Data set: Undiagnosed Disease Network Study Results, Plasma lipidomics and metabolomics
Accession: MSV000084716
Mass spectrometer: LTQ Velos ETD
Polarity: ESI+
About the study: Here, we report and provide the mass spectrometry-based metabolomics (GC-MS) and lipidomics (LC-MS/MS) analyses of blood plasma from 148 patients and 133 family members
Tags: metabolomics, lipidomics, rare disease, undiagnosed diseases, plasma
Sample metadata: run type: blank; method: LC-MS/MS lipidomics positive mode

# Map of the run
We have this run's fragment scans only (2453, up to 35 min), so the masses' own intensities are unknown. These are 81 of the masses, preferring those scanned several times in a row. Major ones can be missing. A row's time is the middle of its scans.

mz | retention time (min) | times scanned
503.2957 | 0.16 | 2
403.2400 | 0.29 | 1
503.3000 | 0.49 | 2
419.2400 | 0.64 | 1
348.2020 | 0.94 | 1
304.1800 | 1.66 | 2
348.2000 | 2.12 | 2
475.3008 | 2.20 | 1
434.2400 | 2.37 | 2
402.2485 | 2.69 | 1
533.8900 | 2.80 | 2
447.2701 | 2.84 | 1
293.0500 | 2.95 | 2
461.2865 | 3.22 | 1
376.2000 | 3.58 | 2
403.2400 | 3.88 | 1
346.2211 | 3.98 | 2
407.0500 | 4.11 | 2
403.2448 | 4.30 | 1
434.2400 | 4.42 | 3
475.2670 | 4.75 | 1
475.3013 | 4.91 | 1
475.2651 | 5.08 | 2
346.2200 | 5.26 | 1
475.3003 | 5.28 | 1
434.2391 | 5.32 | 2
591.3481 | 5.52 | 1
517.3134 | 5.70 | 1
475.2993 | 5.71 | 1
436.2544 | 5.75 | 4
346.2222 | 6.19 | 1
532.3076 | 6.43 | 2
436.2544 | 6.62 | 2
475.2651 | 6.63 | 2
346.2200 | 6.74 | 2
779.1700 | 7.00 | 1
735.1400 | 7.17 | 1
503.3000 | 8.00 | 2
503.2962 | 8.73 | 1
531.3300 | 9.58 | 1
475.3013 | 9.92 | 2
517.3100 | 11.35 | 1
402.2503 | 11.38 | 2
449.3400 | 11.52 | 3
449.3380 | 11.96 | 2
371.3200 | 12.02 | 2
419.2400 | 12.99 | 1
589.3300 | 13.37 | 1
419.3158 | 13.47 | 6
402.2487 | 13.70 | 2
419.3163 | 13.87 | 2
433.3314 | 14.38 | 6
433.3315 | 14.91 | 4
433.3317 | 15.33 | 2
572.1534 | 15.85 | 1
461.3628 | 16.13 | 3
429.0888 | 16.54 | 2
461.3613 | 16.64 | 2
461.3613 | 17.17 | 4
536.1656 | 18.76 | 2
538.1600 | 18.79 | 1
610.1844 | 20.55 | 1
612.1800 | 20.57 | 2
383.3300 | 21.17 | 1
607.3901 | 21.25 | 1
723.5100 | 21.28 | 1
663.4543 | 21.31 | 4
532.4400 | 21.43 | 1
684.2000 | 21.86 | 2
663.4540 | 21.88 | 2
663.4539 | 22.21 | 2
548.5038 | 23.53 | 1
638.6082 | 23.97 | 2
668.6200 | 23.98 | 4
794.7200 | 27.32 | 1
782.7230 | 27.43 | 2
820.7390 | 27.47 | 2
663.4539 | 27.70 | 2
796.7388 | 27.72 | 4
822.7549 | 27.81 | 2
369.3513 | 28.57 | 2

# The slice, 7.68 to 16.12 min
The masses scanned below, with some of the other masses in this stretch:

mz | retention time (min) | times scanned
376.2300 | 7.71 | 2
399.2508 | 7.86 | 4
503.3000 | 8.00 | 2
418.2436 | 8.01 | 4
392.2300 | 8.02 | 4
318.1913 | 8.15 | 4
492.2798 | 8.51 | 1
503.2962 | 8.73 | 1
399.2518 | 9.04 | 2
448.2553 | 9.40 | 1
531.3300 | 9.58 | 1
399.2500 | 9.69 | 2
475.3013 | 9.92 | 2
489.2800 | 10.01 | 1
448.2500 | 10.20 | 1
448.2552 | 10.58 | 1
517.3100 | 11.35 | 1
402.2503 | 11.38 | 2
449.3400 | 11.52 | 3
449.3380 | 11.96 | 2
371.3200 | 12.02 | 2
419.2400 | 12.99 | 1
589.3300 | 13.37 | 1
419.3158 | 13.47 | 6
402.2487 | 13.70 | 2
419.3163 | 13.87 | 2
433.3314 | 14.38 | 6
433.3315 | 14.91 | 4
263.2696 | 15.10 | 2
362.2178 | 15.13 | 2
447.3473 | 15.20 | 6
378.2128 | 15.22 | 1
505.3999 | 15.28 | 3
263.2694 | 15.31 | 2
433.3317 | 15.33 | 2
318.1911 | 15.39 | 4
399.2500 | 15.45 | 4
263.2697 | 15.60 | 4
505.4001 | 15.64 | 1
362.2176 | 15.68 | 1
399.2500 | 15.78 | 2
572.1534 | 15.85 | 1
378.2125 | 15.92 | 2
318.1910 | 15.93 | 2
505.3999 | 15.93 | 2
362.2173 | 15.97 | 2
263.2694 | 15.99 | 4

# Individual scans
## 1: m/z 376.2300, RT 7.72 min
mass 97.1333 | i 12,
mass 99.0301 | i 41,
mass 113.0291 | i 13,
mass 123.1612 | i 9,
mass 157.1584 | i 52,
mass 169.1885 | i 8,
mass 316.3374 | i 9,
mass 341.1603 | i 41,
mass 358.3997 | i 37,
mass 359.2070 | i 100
Small ions: 157.1584 C10H21O+. No formula scored well. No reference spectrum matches.

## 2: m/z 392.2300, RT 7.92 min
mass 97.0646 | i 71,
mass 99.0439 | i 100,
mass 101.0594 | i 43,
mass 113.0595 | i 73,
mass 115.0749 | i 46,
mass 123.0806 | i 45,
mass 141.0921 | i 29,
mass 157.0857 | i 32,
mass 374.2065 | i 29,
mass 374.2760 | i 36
Small ions: 157.0857 C8H13O3+, 123.0806 C8H11O+, 113.0595 C6H9O2+, 101.0594 C5H9O2+, 99.0439 C5H7O2+, 97.0646 C6H9O+. No formula scored well. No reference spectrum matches.

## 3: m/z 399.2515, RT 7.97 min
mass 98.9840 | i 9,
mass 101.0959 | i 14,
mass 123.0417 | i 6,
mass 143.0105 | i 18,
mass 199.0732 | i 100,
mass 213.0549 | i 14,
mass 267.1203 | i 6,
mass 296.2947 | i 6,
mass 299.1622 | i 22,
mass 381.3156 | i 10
[M+H]+ of C18H39O7P, probably Tri(butoxyethyl)phosphate, CCCCOCCOP(=O)(OCCOCCCC)OCCOCCCC.
Structure candidates for C18H39O7P [M+H]+, most likely first: Tri(butoxyethyl)phosphate, CCCCOCCOP(=O)(OCCOCCCC)OCCOCCCC (89%); not listed (11%)
Peak assignments: 98.9840 = H4O4P+; 101.0959 = C6H13O+ (*CCOCCCC); 143.0105 = C2H8O5P+; 199.0732 = C6H16O5P+; 299.1622 = C12H28O6P+ (*OP(=O)(OCCOCCCC)OCCOCCCC)

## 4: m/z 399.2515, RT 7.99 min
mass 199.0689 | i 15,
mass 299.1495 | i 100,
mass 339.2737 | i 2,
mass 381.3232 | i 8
The ion is C18H40O7P+. This scan alone may not settle the call. Some main peaks are unassigned, so the spectrum may be mixed.

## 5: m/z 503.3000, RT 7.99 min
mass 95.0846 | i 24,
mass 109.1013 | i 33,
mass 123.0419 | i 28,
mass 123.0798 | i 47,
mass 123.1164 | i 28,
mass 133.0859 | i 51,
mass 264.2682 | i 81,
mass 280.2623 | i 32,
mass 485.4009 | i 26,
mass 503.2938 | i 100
Small ions: 133.0859 C6H13O3+, 109.1013 C8H13+. No formula scored well. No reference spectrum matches.

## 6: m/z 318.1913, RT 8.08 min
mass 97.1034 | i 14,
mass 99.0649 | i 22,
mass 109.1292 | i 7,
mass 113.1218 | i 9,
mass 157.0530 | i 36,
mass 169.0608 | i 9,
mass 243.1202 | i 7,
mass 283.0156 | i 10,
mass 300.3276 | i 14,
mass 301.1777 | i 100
The ion is C15H28NO6+. This scan alone may not settle the call. Some main peaks are unassigned, so the spectrum may be mixed.

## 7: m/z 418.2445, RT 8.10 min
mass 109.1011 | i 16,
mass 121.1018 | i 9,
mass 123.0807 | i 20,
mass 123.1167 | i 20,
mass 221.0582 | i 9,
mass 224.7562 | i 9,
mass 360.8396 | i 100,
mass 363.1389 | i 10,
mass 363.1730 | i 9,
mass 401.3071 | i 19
Small ions: 123.1167 C9H15+, 123.0807 C8H11O+, 109.1011 C8H13+. No formula scored well. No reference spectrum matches.

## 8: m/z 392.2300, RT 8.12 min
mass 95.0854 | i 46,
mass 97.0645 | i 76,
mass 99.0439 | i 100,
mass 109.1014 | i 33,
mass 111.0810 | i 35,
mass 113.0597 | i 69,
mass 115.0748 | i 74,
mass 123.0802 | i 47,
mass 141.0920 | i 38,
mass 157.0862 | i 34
Small ions: 157.0862 C8H13O3+, 123.0802 C8H11O+, 113.0597 C6H9O2+, 111.0810 C7H11O+, 109.1014 C8H13+, 99.0439 C5H7O2+, 97.0645 C6H9O+, 95.0854 C7H11+. No formula scored well. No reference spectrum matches.

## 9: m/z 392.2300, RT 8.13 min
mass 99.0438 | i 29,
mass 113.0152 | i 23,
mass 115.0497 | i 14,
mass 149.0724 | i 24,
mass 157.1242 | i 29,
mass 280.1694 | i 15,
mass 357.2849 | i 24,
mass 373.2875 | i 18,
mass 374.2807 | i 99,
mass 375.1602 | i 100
Small ions: 99.0438 C5H7O2+. No formula scored well. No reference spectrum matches.

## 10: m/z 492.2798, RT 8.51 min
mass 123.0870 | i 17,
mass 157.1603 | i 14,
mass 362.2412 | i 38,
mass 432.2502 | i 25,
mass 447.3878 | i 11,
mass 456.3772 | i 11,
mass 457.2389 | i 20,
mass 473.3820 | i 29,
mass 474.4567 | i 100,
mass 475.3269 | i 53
The ion is C23H42NO10+. This scan alone may not settle the call.

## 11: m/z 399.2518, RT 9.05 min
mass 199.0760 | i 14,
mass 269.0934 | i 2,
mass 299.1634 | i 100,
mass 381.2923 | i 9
Tentative formulas, best first: C17H39N2O6S+, score 0.44. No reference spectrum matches.

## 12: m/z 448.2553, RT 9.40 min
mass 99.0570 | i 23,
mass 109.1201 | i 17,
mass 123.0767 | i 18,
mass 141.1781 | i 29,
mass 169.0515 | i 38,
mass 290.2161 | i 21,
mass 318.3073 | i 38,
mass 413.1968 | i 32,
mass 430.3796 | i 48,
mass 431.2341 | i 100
Small ions: 169.0515 C9H5N4+. No formula scored well. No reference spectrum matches.

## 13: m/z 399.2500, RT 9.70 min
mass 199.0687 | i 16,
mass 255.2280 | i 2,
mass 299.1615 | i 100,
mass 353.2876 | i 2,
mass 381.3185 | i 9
[M+H]+ of C18H39O7P; a weak lead is Tri(butoxyethyl)phosphate, CCCCOCCOP(=O)(OCCOCCCC)OCCOCCCC or something close to it. Likely class: Organic phosphoric acids and derivatives.
Structure candidates for C18H39O7P [M+H]+, most likely first: Tri(butoxyethyl)phosphate, CCCCOCCOP(=O)(OCCOCCCC)OCCOCCCC (63%); tris[1-(2-methylpropoxy)ethyl] phosphate, CC(C)COC(C)OP(=O)(OC(C)OCC(C)C)OC(C)OCC(C)C (6%); not listed (31%)
Peak assignments: 299.1615 = C12H28O6P+

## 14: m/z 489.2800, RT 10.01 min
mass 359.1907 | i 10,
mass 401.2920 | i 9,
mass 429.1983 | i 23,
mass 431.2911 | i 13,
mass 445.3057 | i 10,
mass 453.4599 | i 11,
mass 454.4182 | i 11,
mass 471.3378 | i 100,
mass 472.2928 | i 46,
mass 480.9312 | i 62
Ion formula probably C26H42NaO7+. This scan alone may not settle the call.

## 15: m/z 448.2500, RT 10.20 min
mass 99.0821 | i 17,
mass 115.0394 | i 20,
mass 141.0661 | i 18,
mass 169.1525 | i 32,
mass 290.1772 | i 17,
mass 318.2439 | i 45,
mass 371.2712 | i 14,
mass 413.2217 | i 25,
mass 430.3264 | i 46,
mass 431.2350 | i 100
Small ions: 141.0661 C6H9N2O2+, 115.0394 C5H7O3+. No formula scored well. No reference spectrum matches.

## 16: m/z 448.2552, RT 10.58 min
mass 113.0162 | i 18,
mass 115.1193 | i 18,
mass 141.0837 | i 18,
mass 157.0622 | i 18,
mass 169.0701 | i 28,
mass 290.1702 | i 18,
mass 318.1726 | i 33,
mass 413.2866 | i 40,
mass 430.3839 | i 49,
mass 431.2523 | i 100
No formula scored well. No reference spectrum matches.

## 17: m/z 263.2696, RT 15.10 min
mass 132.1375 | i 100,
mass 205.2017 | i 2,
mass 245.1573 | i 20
Ion formula probably C14H35N2O2+. This scan alone may not settle the call.
Peak assignments: 132.1375 = C7H18NO+

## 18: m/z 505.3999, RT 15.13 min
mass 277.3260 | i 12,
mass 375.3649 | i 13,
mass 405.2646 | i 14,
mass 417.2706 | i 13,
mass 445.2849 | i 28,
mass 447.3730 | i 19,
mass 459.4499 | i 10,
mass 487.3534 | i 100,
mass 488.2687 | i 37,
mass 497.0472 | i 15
Ion formula probably C30H53N2O4+. This scan alone may not settle the call.

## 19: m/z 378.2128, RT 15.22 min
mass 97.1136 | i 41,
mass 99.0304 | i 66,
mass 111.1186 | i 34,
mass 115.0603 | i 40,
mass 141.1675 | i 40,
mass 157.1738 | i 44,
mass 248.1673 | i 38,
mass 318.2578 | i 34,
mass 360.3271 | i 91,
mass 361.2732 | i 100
No formula scored well. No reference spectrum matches.

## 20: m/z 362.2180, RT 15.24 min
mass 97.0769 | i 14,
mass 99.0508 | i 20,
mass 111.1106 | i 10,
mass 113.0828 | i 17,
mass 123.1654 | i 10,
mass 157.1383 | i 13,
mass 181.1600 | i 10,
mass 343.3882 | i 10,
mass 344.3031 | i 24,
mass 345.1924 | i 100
Mass differences fit NH3 to 345.1924. No formula scored well. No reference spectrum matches.

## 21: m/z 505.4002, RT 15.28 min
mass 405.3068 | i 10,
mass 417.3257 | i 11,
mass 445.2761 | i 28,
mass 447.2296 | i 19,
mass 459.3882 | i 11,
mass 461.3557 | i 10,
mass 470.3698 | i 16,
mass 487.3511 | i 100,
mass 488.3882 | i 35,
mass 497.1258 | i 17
Ion formula probably C30H53N2O4+. This scan alone may not settle the call.

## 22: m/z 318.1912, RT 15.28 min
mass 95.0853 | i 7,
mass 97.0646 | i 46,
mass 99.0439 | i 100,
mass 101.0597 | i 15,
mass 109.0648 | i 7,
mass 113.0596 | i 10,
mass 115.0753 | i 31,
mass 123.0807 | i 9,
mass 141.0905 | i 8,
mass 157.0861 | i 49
Ion C15H28NO6+, likely [M+NH4]+ of C15H24O6; structure open.
Structure candidates for C15H24O6 [M+NH4]+, most likely first: CC=COC1C(C2COC(C)(C)O2)OC2OC(C)(C)OC21 (11%); not listed (89%)
Peak assignments: 95.0853 = C7H11+; 97.0646 = C6H9O+; 99.0439 = C5H7O2+; 101.0597 = C5H9O2+; 109.0648 = C7H9O+; 113.0596 = C6H9O2+; 115.0753 = C6H11O2+; 123.0807 = C8H11O+; 141.0905 = C8H13O2+; 157.0861 = C8H13O3+

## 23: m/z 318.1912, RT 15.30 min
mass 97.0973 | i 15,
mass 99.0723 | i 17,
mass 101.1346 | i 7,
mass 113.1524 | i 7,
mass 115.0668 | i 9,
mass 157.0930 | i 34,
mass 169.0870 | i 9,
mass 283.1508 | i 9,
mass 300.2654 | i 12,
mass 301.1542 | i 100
The ion is C15H28NO6+. This scan alone may not settle the call.

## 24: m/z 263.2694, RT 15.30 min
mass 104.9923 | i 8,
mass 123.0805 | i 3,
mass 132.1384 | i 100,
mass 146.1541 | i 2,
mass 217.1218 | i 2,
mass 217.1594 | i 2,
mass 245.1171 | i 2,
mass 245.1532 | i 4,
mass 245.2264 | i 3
Ion formula probably C14H35N2O2+.
Peak assignments: 132.1384 = C7H18NO+

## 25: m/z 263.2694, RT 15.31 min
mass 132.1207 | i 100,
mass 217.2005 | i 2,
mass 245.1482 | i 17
Ion formula probably C14H35N2O2+. This scan alone may not settle the call. Some main peaks are unassigned, so the spectrum may be mixed.

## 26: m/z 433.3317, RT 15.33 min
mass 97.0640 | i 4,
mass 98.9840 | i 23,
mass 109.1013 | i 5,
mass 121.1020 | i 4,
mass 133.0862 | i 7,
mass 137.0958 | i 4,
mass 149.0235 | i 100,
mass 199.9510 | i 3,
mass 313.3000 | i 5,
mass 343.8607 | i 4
Ion C27H45O4+, likely [M+H]+ of C27H44O4; structure open. This scan alone may not settle the call.
Peak assignments: 109.1013 = C8H13+; 121.1020 = C9H13+; 137.0958 = C9H13O+; 149.0235 = C8H5O3+

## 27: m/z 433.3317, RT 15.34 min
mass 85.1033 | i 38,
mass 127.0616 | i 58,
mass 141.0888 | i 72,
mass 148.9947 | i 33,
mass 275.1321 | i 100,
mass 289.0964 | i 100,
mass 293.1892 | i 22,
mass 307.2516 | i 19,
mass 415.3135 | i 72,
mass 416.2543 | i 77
Ion formula probably C27H45O4+. This scan alone may not settle the call. Some main peaks are unassigned, so the spectrum may be mixed.

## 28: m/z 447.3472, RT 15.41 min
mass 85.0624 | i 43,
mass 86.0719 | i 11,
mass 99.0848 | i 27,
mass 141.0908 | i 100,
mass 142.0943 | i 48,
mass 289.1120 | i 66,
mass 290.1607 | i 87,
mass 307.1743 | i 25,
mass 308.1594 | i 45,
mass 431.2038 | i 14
Ion formula probably C28H47O4+. This scan alone may not settle the call. Some main peaks are unassigned, so the spectrum may be mixed.

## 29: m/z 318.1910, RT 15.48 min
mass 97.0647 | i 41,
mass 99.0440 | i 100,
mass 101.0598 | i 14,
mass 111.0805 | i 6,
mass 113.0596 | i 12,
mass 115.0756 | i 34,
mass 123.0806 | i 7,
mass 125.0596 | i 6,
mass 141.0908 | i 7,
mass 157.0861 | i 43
Ion C15H28NO6+, likely [M+NH4]+ of C15H24O6; structure open.
Structure candidates for C15H24O6 [M+NH4]+, most likely first: CC=COC1C(C2COC(C)(C)O2)OC2OC(C)(C)OC21 (11%); not listed (89%)
Peak assignments: 97.0647 = C6H9O+; 99.0440 = C5H7O2+; 101.0598 = C5H9O2+; 111.0805 = C7H11O+; 113.0596 = C6H9O2+; 115.0756 = C6H11O2+; 123.0806 = C8H11O+; 125.0596 = C7H9O2+; 141.0908 = C8H13O2+; 157.0861 = C8H13O3+

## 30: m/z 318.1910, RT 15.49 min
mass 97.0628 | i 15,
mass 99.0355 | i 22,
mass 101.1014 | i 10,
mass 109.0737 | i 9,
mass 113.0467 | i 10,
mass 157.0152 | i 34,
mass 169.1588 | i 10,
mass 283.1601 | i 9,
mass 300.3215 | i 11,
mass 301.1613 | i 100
Ion formula probably C15H28NO6+. This scan alone may not settle the call.

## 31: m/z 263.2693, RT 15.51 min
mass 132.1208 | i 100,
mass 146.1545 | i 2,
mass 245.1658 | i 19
Ion formula probably C14H35N2O2+. This scan alone may not settle the call. Some main peaks are unassigned, so the spectrum may be mixed.

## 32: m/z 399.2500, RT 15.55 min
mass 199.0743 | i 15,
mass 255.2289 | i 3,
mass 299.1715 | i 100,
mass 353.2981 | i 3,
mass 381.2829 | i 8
The ion is C18H40O7P+. This scan alone may not settle the call. Some main peaks are unassigned, so the spectrum may be mixed.

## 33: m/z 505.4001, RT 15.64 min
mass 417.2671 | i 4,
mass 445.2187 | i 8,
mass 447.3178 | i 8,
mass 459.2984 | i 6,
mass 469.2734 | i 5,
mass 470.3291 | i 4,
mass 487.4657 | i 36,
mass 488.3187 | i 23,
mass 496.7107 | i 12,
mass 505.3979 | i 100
Ion formula probably C30H53N2O4+. This scan alone may not settle the call.

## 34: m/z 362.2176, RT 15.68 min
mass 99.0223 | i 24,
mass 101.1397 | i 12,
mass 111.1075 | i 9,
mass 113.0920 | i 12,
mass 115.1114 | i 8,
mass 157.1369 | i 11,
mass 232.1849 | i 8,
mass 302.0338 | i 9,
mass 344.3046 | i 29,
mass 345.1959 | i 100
Ion formula probably C17H32NO7+. This scan alone may not settle the call.

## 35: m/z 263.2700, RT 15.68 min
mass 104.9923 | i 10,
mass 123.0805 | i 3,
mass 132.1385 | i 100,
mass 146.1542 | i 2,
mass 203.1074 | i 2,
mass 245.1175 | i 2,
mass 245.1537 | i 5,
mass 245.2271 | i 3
Ion formula probably C14H35N2O2+.
Peak assignments: 132.1385 = C7H18NO+

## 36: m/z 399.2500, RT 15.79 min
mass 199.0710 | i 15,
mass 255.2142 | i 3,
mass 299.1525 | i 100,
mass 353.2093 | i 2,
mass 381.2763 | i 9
The ion is C18H40O7P+. This scan alone may not settle the call. Some main peaks are unassigned, so the spectrum may be mixed.

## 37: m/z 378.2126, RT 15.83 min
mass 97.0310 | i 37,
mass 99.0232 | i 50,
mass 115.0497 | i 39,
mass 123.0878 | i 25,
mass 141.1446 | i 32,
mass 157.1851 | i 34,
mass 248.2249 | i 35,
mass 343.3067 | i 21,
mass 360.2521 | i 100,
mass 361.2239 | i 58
No formula scored well. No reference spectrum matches.

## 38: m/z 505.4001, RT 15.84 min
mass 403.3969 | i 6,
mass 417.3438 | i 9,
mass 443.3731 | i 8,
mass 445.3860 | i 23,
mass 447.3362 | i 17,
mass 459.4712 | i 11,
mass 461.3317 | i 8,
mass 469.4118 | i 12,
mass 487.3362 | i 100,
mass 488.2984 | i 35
Ion formula probably C30H53N2O4+. This scan alone may not settle the call.

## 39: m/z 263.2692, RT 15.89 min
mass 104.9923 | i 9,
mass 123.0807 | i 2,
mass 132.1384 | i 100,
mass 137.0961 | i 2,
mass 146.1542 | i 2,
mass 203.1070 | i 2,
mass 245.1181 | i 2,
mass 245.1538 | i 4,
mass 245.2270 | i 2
Ion formula probably C14H35N2O2+.
Peak assignments: 132.1384 = C7H18NO+

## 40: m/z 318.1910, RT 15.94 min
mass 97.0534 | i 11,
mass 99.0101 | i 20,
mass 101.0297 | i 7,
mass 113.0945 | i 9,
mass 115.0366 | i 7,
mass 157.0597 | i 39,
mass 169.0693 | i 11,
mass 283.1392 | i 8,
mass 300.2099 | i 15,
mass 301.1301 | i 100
The ion is C15H28NO6+. This scan alone may not settle the call. Some main peaks are unassigned, so the spectrum may be mixed.

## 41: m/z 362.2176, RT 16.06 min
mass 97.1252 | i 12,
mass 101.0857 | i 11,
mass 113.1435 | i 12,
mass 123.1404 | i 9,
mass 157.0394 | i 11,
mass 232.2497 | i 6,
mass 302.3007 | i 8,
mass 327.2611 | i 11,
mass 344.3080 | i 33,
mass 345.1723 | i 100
The ion is C17H32NO7+. This scan alone may not settle the call.

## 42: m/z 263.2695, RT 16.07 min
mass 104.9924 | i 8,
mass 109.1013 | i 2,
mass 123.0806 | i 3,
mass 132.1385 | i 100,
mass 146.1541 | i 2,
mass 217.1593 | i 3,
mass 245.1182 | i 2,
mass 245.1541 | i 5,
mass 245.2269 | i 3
Ion formula probably C14H35N2O2+.
Peak assignments: 132.1385 = C7H18NO+

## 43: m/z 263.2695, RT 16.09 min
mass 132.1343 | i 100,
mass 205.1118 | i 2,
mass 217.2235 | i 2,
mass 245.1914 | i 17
Ion formula probably C14H35N2O2+. This scan alone may not settle the call. Some main peaks are unassigned, so the spectrum may be mixed.

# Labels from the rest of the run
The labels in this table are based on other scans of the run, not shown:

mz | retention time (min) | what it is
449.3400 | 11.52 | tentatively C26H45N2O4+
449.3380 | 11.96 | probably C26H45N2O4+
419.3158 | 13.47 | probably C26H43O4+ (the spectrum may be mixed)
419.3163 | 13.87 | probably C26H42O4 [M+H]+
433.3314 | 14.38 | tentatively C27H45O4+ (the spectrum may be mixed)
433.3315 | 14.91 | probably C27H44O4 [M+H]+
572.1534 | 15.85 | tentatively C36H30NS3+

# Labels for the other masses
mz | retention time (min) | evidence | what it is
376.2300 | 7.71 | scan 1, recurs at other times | unknown (perhaps background, or a peak's tail)
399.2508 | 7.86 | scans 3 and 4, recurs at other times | likely Tri(butoxyethyl)phosphate, C18H39O7P [M+H]+, usually a lab contaminant (perhaps background, or a peak's tail)
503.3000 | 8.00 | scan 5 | unknown
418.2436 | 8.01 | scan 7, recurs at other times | unknown (perhaps background, or a peak's tail)
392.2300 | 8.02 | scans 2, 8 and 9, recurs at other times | unknown (perhaps background, or a peak's tail)
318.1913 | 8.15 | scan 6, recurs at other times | probably C15H28NO6+ (the spectrum may be mixed) (perhaps background, or a peak's tail)
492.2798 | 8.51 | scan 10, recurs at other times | probably C23H42NO10+ (perhaps background, or a peak's tail)
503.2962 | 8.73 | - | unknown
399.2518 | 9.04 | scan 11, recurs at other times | unknown (perhaps background, or a peak's tail)
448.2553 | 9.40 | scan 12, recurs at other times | unknown (perhaps background, or a peak's tail)
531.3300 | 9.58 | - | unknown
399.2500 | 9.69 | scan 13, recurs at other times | tentatively Tri(butoxyethyl)phosphate or an isomer, C18H39O7P [M+H]+, usually a lab contaminant (perhaps background, or a peak's tail)
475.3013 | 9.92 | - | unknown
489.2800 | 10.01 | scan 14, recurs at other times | tentatively C26H42NaO7+ (perhaps background, or a peak's tail)
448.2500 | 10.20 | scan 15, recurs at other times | unknown (perhaps background, or a peak's tail)
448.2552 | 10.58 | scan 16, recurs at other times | unknown (perhaps background, or a peak's tail)
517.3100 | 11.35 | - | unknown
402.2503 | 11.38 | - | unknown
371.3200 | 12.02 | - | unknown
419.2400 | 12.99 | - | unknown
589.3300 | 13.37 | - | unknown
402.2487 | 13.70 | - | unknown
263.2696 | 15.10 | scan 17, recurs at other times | tentatively C14H35N2O2+ (perhaps background, or a peak's tail)
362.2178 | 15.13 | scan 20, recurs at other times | unknown (perhaps background, or a peak's tail)
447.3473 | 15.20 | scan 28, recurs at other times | tentatively C28H47O4+ (the spectrum may be mixed) (perhaps background, or a peak's tail)
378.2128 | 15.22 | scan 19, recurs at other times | unknown (perhaps background, or a peak's tail)
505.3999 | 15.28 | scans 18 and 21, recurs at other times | tentatively C30H53N2O4+ (perhaps background, or a peak's tail)
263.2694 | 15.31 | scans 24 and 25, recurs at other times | tentatively C14H35N2O2+ (perhaps background, or a peak's tail)
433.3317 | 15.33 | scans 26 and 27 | probably C27H44O4 [M+H]+
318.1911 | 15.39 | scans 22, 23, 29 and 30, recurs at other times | probably C15H24O6 [M+NH4]+ (perhaps background, or a peak's tail)
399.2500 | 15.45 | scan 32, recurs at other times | probably C18H40O7P+ (the spectrum may be mixed) (perhaps background, or a peak's tail)
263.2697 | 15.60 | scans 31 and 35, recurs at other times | tentatively C14H35N2O2+ (the spectrum may be mixed) (perhaps background, or a peak's tail)
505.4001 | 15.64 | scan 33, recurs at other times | tentatively C30H53N2O4+ (perhaps background, or a peak's tail)
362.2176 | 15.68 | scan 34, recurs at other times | tentatively C17H32NO7+ (perhaps background, or a peak's tail)
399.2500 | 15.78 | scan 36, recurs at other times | probably C18H40O7P+ (the spectrum may be mixed) (perhaps background, or a peak's tail)
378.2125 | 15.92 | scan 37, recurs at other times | unknown (perhaps background, or a peak's tail)
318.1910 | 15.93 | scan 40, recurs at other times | probably C15H28NO6+ (the spectrum may be mixed) (perhaps background, or a peak's tail)
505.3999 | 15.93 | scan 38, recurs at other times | tentatively C30H53N2O4+ (perhaps background, or a peak's tail)
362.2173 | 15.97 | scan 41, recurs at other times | probably C17H32NO7+ (perhaps background, or a peak's tail)
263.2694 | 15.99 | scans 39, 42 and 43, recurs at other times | tentatively C14H35N2O2+ (perhaps background, or a peak's tail)